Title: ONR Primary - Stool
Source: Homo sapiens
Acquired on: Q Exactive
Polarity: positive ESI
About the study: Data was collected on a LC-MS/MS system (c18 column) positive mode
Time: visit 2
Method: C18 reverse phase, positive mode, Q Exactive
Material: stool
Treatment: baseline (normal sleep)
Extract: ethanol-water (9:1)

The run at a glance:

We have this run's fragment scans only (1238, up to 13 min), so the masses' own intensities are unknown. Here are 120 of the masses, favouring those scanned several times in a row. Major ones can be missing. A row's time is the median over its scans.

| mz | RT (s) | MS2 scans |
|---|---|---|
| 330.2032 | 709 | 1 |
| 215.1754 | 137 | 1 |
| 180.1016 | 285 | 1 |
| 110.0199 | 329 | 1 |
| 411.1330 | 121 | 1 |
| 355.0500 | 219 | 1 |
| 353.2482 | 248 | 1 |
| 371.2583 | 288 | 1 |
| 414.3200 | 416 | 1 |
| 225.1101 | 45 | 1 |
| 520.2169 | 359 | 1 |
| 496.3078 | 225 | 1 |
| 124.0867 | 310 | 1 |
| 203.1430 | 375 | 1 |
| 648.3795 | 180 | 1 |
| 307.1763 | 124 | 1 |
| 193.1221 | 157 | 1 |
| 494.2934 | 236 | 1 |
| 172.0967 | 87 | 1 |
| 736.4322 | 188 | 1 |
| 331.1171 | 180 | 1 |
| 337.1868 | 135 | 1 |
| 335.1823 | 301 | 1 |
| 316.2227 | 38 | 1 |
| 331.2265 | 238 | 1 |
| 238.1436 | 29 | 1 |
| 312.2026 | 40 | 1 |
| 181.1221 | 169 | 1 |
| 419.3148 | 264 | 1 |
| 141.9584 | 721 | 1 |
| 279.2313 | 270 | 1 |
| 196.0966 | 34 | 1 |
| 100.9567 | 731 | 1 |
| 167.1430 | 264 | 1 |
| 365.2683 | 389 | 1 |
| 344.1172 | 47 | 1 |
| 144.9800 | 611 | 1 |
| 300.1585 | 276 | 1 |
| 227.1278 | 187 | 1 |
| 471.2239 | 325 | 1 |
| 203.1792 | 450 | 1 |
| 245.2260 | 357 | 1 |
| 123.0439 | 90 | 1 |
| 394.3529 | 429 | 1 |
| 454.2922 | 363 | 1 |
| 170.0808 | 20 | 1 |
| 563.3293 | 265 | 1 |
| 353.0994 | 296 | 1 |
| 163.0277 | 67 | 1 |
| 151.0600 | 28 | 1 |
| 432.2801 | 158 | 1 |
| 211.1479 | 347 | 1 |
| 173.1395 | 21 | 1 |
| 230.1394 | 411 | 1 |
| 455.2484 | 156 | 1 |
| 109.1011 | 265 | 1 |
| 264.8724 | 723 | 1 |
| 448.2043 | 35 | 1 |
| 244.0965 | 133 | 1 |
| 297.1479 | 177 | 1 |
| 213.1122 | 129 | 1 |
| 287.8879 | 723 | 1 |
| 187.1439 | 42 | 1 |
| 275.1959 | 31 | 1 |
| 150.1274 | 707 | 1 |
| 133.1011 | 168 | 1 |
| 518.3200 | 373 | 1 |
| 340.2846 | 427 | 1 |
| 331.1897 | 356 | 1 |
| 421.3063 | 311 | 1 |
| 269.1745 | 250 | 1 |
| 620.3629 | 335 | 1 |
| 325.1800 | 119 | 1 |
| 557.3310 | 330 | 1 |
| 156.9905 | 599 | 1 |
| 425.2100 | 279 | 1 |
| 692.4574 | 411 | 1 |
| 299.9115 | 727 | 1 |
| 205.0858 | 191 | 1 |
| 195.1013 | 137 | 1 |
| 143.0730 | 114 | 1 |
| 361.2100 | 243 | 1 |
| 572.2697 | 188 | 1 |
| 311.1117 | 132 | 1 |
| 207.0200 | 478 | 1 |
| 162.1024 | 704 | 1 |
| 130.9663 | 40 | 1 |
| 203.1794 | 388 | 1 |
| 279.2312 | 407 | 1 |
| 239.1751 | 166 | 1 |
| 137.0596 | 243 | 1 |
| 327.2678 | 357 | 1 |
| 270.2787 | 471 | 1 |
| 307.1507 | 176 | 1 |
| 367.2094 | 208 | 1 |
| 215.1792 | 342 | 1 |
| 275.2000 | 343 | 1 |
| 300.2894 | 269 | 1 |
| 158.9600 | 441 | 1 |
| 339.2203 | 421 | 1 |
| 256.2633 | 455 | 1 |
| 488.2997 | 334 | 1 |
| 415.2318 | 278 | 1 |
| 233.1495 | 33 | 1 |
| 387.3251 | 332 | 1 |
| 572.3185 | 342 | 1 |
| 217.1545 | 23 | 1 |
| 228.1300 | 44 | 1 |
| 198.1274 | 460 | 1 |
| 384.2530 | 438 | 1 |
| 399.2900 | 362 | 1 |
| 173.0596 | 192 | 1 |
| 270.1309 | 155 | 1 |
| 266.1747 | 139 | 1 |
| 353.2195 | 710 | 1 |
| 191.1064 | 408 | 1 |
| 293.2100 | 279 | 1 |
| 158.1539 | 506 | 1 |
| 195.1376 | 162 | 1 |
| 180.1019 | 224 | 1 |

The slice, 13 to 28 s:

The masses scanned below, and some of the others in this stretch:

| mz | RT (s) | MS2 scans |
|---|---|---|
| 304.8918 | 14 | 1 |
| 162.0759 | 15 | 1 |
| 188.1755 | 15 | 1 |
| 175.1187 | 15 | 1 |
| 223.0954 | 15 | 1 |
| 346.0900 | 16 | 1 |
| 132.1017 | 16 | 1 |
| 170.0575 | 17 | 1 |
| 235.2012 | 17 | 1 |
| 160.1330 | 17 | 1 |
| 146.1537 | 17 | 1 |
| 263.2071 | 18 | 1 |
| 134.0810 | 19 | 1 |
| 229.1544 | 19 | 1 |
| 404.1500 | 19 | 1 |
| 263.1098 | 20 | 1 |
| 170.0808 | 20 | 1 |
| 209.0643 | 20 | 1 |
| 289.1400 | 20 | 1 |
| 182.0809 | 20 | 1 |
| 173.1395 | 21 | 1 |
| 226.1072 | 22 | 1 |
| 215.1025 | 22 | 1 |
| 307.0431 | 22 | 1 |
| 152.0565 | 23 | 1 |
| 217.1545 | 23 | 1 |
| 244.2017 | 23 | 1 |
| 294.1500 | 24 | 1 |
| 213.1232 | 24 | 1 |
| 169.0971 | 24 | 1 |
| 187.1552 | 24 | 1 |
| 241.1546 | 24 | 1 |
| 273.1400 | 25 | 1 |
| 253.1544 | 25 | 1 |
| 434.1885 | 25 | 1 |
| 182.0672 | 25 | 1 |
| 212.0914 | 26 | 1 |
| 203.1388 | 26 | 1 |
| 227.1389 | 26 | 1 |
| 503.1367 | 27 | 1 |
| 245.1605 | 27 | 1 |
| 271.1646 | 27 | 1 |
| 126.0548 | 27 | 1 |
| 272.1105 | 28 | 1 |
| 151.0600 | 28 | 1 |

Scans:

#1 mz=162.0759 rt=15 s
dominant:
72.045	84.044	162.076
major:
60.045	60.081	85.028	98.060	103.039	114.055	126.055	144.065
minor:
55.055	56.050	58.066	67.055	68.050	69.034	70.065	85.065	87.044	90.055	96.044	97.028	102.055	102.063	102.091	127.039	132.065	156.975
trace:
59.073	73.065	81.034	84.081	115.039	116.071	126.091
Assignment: Composition C6H12NO4+; not identified further. Likely class: Organooxygen compounds.
Peaks:
55.055 C4H7+
56.050 C3H6N+
58.066 C3H8N+
60.045 C2H6NO+
60.081 C3H10N+
67.055 C5H7+
68.050 C4H6N+
69.034 C4H5O+
70.065 C4H8N+
72.045 C3H6NO+
73.065 C4H9O+
81.034 C5H5O+
84.044 C4H6NO+
84.081 C5H10N+
85.028 C4H5O2+
85.065 C5H9O+
87.044 C4H7O2+
90.055 C3H8NO2+
96.044 C5H6NO+
97.028 C5H5O2+
98.060 C5H8NO+
102.055 C4H8NO2+
103.039 C4H7O3+
114.055 C5H8NO2+
115.039 C5H7O3+
116.071 C5H10NO2+
126.055 C6H8NO2+
127.039 C6H7O3+
132.065 C5H10NO3+
144.065 C6H10NO3+
162.076 C6H12NO4+ precursor

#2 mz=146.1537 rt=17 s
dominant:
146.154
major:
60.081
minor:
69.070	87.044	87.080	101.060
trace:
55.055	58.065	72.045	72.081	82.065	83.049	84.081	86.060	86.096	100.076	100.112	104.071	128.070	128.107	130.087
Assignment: Composition C8H20NO+; not identified further. Likely class: Organonitrogen compounds.
Structure candidates for C8H20NO [M]+, most likely first:
2-hydroxypentyl(trimethyl)azanium, CCCC(O)C[N+](C)(C)C: 28%
(3-hydroxy-2-methylbutyl)-trimethylazanium, CC(O)C(C)C[N+](C)(C)C: 17%
5-hydroxypentyl(trimethyl)azanium, C[N+](C)(C)CCCCCO: 9%
something else: 46%
Peaks:
55.055 C4H7+
60.081 C3H10N+
69.070 C5H9+
84.081 C5H10N+
86.096 C5H12N+
87.080 C5H11O+
100.112 C6H14N+
146.154 C8H20NO+ precursor

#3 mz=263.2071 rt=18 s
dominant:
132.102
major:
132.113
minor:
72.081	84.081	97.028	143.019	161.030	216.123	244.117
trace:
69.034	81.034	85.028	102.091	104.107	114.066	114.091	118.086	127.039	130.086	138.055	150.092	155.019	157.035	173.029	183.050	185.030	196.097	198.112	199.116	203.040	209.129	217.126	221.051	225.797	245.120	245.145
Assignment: Fragments with one fitting formula: 132.113 C5H14N3O+, 132.102 C6H14NO2+, 84.081 C5H10N+, 72.081 C4H10N+. Tentative formulas, best first: C11H27N4O3+ 0.20.

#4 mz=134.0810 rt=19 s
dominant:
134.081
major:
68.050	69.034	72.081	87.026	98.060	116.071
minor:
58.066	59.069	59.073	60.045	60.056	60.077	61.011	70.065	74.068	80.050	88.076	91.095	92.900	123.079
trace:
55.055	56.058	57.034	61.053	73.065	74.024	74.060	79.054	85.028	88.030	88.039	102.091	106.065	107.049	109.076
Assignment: Composition C5H12NO3+; not identified further.
Peaks:
55.055 C4H7+
57.034 C3H5O+
58.066 C3H8N+
60.045 C2H6NO+
68.050 C4H6N+
69.034 C4H5O+
70.065 C4H8N+
72.081 C4H10N+
73.065 C4H9O+
74.024 C2H4NO2+
74.060 C3H8NO+
80.050 C5H6N+
85.028 C4H5O2+
88.039 C3H6NO2+
88.076 C4H10NO+
98.060 C5H8NO+
116.071 C5H10NO2+
134.081 C5H12NO3+ precursor

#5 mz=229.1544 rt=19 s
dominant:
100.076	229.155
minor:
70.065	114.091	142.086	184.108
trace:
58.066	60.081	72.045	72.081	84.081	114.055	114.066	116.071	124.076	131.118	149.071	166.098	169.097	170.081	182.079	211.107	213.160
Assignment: Composition C11H21N2O3+; not identified further.
Structure candidates, most likely first:
Tmap, CC(C(=O)N1CCCC1C(=O)[O-])[N+](C)(C)C as [M]+: 23%
C[N+](C)(C)CCC(=O)N1CCCC1C(=O)O as [M]+ (in silico): 3%
something else: 74%
Peaks:
70.065 C4H8N+
100.076 C5H10NO+
114.091 C6H12NO+
142.086 C7H12NO2+
229.155 C11H21N2O3+ precursor

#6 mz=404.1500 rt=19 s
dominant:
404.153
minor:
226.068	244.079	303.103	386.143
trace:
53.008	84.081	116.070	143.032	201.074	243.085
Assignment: Ion C15H27NNaO10+, likely [M+Na]+ of C15H27NO10; structure open. Likely class: Organooxygen compounds.
Structure candidates for C15H27NO10 [M+Na]+, most likely first:
CCC1OC(OC2C(CO)OC(O)C(NC(C)=O)C2O)C(O)C(O)C1O: 17%
CC(=O)NC1C(O)OC(CO)C(OC2OC(CO)C(O)C(O)C2C)C1O (in silico): 4%
CC(=O)NC1C(O)OC(CO)C(OC2CC(CO)C(O)C(O)C2O)C1O (in silico): 3%
something else: 76%
Peaks:
84.081 C5H10N+
116.070 C5H10NO2+
143.032 C4H8NaO4+
201.074 C7H14NaO5+
226.068 C8H13NNaO5+
243.085 C9H16NaO6+
244.079 C8H15NNaO6+
386.143 C15H25NNaO9+
404.153 C15H27NNaO10+ precursor

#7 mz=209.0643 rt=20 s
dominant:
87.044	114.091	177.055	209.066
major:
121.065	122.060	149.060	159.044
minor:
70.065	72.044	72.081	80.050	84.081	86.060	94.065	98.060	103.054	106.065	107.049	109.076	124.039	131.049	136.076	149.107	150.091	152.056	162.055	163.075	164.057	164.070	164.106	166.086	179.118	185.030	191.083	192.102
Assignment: Fragments with one fitting formula: 121.065 C8H9O+, 107.049 C7H7O+, 103.054 C8H7+, 87.044 C4H7O2+, 86.060 C4H8NO+, 72.044 C3H6NO+.

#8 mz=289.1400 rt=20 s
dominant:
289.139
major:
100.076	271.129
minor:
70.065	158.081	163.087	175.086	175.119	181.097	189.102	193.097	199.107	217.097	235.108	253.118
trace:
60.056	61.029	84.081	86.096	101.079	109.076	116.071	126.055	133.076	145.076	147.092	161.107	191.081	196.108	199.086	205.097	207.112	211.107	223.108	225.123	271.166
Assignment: Ion C12H21N2O6+, likely [M+H]+ of C12H20N2O6; structure open. Likely class: Diazines.
Structure candidates for C12H20N2O6 [M+H]+, most likely first:
4-[6-(2,3,4-trihydroxybutyl)pyrazin-2-yl]butane-1,2,3-triol, OCC(O)C(O)Cc1cncc(CC(O)C(O)CO)n1: 9%
4-[5-(2,3,4-trihydroxybutyl)pyrazin-2-yl]butane-1,2,3-triol, OCC(O)C(O)Cc1cnc(CC(O)C(O)CO)cn1 (in silico): 8%
1-[5-(3,4-dihydroxybutyl)pyrazin-2-yl]butane-1,2,3,4-tetrol, OCC(O)CCc1cnc(C(O)C(O)C(O)CO)cn1: 4%
something else: 79%
Peaks:
61.029 C2H5O2+
70.065 C4H8N+
84.081 C5H10N+
86.096 C5H12N+
100.076 C5H10NO+
109.076 C6H9N2+
116.071 C5H10NO2+
126.055 C6H8NO2+
133.076 C8H9N2+
145.076 C9H9N2+
147.092 C9H11N2+
158.081 C7H12NO3+
161.107 C10H13N2+
163.087 C9H11N2O+
175.086 C10H11N2O+
181.097 C9H13N2O2+
189.102 C11H13N2O+
191.081 C10H11N2O2+
193.097 C10H13N2O2+
199.086 C12H11N2O+
199.107 C9H15N2O3+
205.097 C11H13N2O2+
207.112 C11H15N2O2+
211.107 C10H15N2O3+
217.097 C12H13N2O2+
223.108 C11H15N2O3+
225.123 C11H17N2O3+
235.108 C12H15N2O3+
253.118 C12H17N2O4+
271.129 C12H19N2O5+
289.139 C12H21N2O6+ precursor

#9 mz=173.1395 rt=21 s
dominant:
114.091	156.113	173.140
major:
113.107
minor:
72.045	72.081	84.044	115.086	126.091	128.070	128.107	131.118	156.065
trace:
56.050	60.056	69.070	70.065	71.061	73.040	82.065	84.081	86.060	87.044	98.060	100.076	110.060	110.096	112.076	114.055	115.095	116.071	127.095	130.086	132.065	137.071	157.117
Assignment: [M+H]+ of C7H16N4O. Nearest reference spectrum Acetylagmatine, CC(=O)NCCCCN=C(N)N; the fit is partial, so an isomer is as likely.
Peaks:
113.107 C6H13N2+
114.091 C6H12NO+
115.086 C5H11N2O+
131.118 C6H15N2O+
156.113 C7H14N3O+
173.140 C7H17N4O+ precursor

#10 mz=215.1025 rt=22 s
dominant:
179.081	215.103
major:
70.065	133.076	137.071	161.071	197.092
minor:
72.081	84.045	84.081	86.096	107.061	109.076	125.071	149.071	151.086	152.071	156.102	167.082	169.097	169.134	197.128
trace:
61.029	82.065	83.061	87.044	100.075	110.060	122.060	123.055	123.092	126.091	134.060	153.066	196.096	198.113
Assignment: Ion C9H15N2O4+, likely [M+H]+ of C9H14N2O4; structure open.
Peaks:
61.029 C2H5O2+
70.065 C4H8N+
72.081 C4H10N+
82.065 C5H8N+
83.061 C4H7N2+
84.045 C4H6NO+
84.081 C5H10N+
86.096 C5H12N+
87.044 C4H7O2+
100.075 C5H10NO+
107.061 C6H7N2+
109.076 C6H9N2+
110.060 C6H8NO+
122.060 C7H8NO+
123.055 C6H7N2O+
123.092 C7H11N2+
125.071 C6H9N2O+
126.091 C7H12NO+
133.076 C8H9N2+
134.060 C8H8NO+
137.071 C7H9N2O+
149.071 C8H9N2O+
151.086 C8H11N2O+
152.071 C8H10NO2+
153.066 C7H9N2O2+
156.102 C8H14NO2+
161.071 C9H9N2O+
167.082 C8H11N2O2+
169.097 C8H13N2O2+
179.081 C9H11N2O2+
197.092 C9H13N2O3+
215.103 C9H15N2O4+ precursor

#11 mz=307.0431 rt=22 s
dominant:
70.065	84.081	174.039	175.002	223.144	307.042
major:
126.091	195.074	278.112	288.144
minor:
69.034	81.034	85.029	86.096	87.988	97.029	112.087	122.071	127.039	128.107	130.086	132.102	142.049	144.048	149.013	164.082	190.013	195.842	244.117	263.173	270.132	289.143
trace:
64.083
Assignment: Losses from the precursor: C5H8O4 to 175.002. Fragments with one fitting formula: 142.049 C6H8NO3+, 130.086 C6H12NO2+, 127.039 C6H7O3+, 122.071 C6H8N3+, 112.087 C5H10N3+, 97.029 C5H5O2+, 86.096 C5H12N+, 85.029 C4H5O2+, 84.081 C5H10N+, 81.034 C5H5O+, 70.065 C4H8N+, 69.034 C4H5O+.

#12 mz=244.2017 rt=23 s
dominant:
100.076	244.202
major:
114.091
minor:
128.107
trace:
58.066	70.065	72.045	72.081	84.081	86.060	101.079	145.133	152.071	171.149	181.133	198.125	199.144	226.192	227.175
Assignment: Ion C12H26N3O2+, likely [M+H]+ of C12H25N3O2; structure open. Likely class: Carboxylic acids and derivatives.
Structure candidates for C12H25N3O2 [M+H]+, most likely first:
CCC(=O)NCCCCNCCCNC(C)=O (in silico): 17%
CCC(=O)NCCCNCCCCNC(C)=O (in silico): 4%
something else: 79%
Peaks:
100.076 C5H10NO+
114.091 C6H12NO+
128.107 C7H14NO+
227.175 C12H23N2O2+
244.202 C12H26N3O2+ precursor

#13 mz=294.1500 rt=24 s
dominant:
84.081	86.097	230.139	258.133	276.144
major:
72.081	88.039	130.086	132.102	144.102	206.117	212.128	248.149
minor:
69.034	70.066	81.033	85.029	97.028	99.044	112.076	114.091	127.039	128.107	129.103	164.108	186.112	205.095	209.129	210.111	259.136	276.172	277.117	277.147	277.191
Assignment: Fragments with one fitting formula: 144.102 C7H14NO2+, 132.102 C6H14NO2+, 130.086 C6H12NO2+, 129.103 C6H13N2O+, 128.107 C7H14NO+, 114.091 C6H12NO+, 112.076 C6H10NO+, 99.044 C5H7O2+, 97.028 C5H5O2+, 88.039 C3H6NO2+, 86.097 C5H12N+, 85.029 C4H5O2+, 84.081 C5H10N+, 81.033 C5H5O+, 72.081 C4H10N+, 70.066 C4H8N+, 69.034 C4H5O+.

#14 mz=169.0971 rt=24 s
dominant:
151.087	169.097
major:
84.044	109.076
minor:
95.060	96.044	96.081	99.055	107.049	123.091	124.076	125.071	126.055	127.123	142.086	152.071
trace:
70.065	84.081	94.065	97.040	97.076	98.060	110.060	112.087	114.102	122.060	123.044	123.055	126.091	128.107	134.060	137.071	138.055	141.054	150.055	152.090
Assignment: Composition C8H13N2O2+; not identified further.
Peaks:
84.044 C4H6NO+
84.081 C5H10N+
95.060 C5H7N2+
96.044 C5H6NO+
96.081 C6H10N+
97.076 C5H9N2+
99.055 C4H7N2O+
107.049 C7H7O+
109.076 C6H9N2+
110.060 C6H8NO+
123.091 C7H11N2+
124.076 C7H10NO+
125.071 C6H9N2O+
126.055 C6H8NO2+
137.071 C7H9N2O+
138.055 C7H8NO2+
142.086 C7H12NO2+
151.087 C8H11N2O+
152.071 C8H10NO2+
169.097 C8H13N2O2+ precursor

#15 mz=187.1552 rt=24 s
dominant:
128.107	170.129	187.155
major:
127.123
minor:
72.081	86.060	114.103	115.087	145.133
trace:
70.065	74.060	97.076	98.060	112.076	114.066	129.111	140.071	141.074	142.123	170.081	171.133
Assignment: Ion C8H19N4O+, likely [M+H]+ of C8H18N4O; structure open. Likely class: Carboxylic acids and derivatives.
Structure candidates for C8H18N4O [M+H]+, most likely first:
C3:0 Agmatine, CCC(=O)NCCCCNC(=N)N: 38%
CC(=O)CNCCCCNC(=N)N: 12%
CCC(=O)NC(=N)NCCCCN (in silico): 4%
something else: 46%
Peaks:
72.081 C4H10N+
86.060 C4H8NO+
114.103 C5H12N3+
115.087 C5H11N2O+
127.123 C7H15N2+
128.107 C7H14NO+
145.133 C7H17N2O+
170.129 C8H16N3O+
187.155 C8H19N4O+ precursor

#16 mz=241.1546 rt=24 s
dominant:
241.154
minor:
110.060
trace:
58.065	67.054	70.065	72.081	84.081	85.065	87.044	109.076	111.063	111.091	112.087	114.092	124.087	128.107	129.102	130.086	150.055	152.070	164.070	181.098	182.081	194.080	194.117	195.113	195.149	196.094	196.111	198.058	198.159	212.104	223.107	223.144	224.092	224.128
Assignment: Ion C12H21N2O3+, likely [M+H]+ of C12H20N2O3; structure open.
Peaks:
58.065 C3H8N+
67.054 C5H7+
70.065 C4H8N+
72.081 C4H10N+
84.081 C5H10N+
85.065 C5H9O+
87.044 C4H7O2+
109.076 C6H9N2+
110.060 C6H8NO+
111.091 C6H11N2+
114.092 C6H12NO+
128.107 C7H14NO+
129.102 C6H13N2O+
130.086 C6H12NO2+
152.070 C8H10NO2+
164.070 C9H10NO2+
181.098 C9H13N2O2+
182.081 C9H12NO3+
194.117 C11H16NO2+
195.113 C10H15N2O2+
195.149 C11H19N2O+
223.144 C12H19N2O2+
224.128 C12H18NO3+
241.154 C12H21N2O3+ precursor

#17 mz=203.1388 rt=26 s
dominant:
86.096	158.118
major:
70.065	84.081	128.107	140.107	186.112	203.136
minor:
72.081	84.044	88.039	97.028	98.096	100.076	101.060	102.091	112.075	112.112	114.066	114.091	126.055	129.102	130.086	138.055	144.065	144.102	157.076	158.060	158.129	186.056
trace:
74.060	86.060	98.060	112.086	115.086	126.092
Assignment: Composition C9H19N2O3+; not identified further.
Peaks:
70.065 C4H8N+
72.081 C4H10N+
74.060 C3H8NO+
84.044 C4H6NO+
84.081 C5H10N+
86.060 C4H8NO+
86.096 C5H12N+
88.039 C3H6NO2+
97.028 C5H5O2+
98.060 C5H8NO+
98.096 C6H12N+
100.076 C5H10NO+
101.060 C5H9O2+
102.091 C5H12NO+
112.075 C6H10NO+
112.112 C7H14N+
114.091 C6H12NO+
115.086 C5H11N2O+
126.055 C6H8NO2+
126.092 C7H12NO+
128.107 C7H14NO+
129.102 C6H13N2O+
130.086 C6H12NO2+
140.107 C8H14NO+
144.065 C6H10NO3+
144.102 C7H14NO2+
158.118 C8H16NO2+
186.112 C9H16NO3+

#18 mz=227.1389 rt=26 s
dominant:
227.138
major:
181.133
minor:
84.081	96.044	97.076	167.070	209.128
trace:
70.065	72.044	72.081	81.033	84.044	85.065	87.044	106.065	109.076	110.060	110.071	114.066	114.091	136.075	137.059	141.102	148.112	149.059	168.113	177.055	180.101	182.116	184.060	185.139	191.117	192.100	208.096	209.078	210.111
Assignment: Ion C11H19N2O3+, likely [M+H]+ of C11H18N2O3; structure open. Likely class: Carboxylic acids and derivatives.
Peaks:
70.065 C4H8N+
72.044 C3H6NO+
72.081 C4H10N+
81.033 C5H5O+
84.044 C4H6NO+
84.081 C5H10N+
85.065 C5H9O+
87.044 C4H7O2+
96.044 C5H6NO+
97.076 C5H9N2+
106.065 C7H8N+
109.076 C6H9N2+
114.091 C6H12NO+
136.075 C8H10NO+
137.059 C8H9O2+
148.112 C10H14N+
149.059 C9H9O2+
167.070 C9H11O3+
180.101 C10H14NO2+
181.133 C10H17N2O+
209.128 C11H17N2O2+
227.138 C11H19N2O3+ precursor

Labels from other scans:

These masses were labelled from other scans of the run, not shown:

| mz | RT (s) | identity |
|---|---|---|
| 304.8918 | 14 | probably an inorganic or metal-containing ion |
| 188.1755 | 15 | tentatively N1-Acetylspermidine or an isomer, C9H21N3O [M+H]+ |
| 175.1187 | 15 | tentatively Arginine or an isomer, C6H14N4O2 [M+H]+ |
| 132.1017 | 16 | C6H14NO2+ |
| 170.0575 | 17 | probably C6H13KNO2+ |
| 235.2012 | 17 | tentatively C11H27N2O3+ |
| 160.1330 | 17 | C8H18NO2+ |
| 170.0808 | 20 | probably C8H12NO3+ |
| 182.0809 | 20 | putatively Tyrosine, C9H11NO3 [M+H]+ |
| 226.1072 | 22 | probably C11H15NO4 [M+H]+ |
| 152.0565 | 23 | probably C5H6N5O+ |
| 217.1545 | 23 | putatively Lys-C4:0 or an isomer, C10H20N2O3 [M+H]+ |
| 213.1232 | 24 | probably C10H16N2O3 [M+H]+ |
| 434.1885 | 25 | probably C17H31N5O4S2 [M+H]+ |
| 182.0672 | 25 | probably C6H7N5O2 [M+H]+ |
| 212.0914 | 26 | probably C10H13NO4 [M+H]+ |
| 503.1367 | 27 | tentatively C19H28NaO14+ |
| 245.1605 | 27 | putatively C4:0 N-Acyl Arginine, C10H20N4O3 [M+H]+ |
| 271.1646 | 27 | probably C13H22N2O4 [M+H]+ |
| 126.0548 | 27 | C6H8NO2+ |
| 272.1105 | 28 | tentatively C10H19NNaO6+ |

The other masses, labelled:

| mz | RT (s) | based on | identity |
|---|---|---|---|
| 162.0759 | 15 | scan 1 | C6H12NO4+ |
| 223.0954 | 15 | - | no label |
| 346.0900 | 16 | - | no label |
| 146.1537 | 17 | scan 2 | C8H20NO+ |
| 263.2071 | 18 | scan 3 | no label |
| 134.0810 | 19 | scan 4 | C5H12NO3+ |
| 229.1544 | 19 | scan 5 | C11H21N2O3+ |
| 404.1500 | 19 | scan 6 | probably C15H27NO10 [M+Na]+ |
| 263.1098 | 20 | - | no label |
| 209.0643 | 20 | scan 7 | no label |
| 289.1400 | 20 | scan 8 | probably C12H20N2O6 [M+H]+ |
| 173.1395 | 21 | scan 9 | tentatively Acetylagmatine or an isomer, C7H16N4O [M+H]+ |
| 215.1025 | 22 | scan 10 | probably C9H14N2O4 [M+H]+ |
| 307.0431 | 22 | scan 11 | no label |
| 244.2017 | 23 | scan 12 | probably C12H25N3O2 [M+H]+ |
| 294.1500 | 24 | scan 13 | no label |
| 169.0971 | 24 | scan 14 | C8H13N2O2+ |
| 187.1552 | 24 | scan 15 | probably C8H18N4O [M+H]+ |
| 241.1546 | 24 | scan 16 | probably C12H20N2O3 [M+H]+ |
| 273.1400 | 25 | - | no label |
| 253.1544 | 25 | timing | probably [M+H-H2O]+ of the molecule that gives 271.1646 (C13H22N2O4) |
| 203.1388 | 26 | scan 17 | C9H19N2O3+ |
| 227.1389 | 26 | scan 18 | probably C11H18N2O3 [M+H]+ |
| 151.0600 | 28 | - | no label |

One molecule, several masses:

- At 27 s, 2 masses probably come from one molecule, C13H22N2O4: 271.1646 [M+H]+ and 253.1544 [M+H-H2O]+.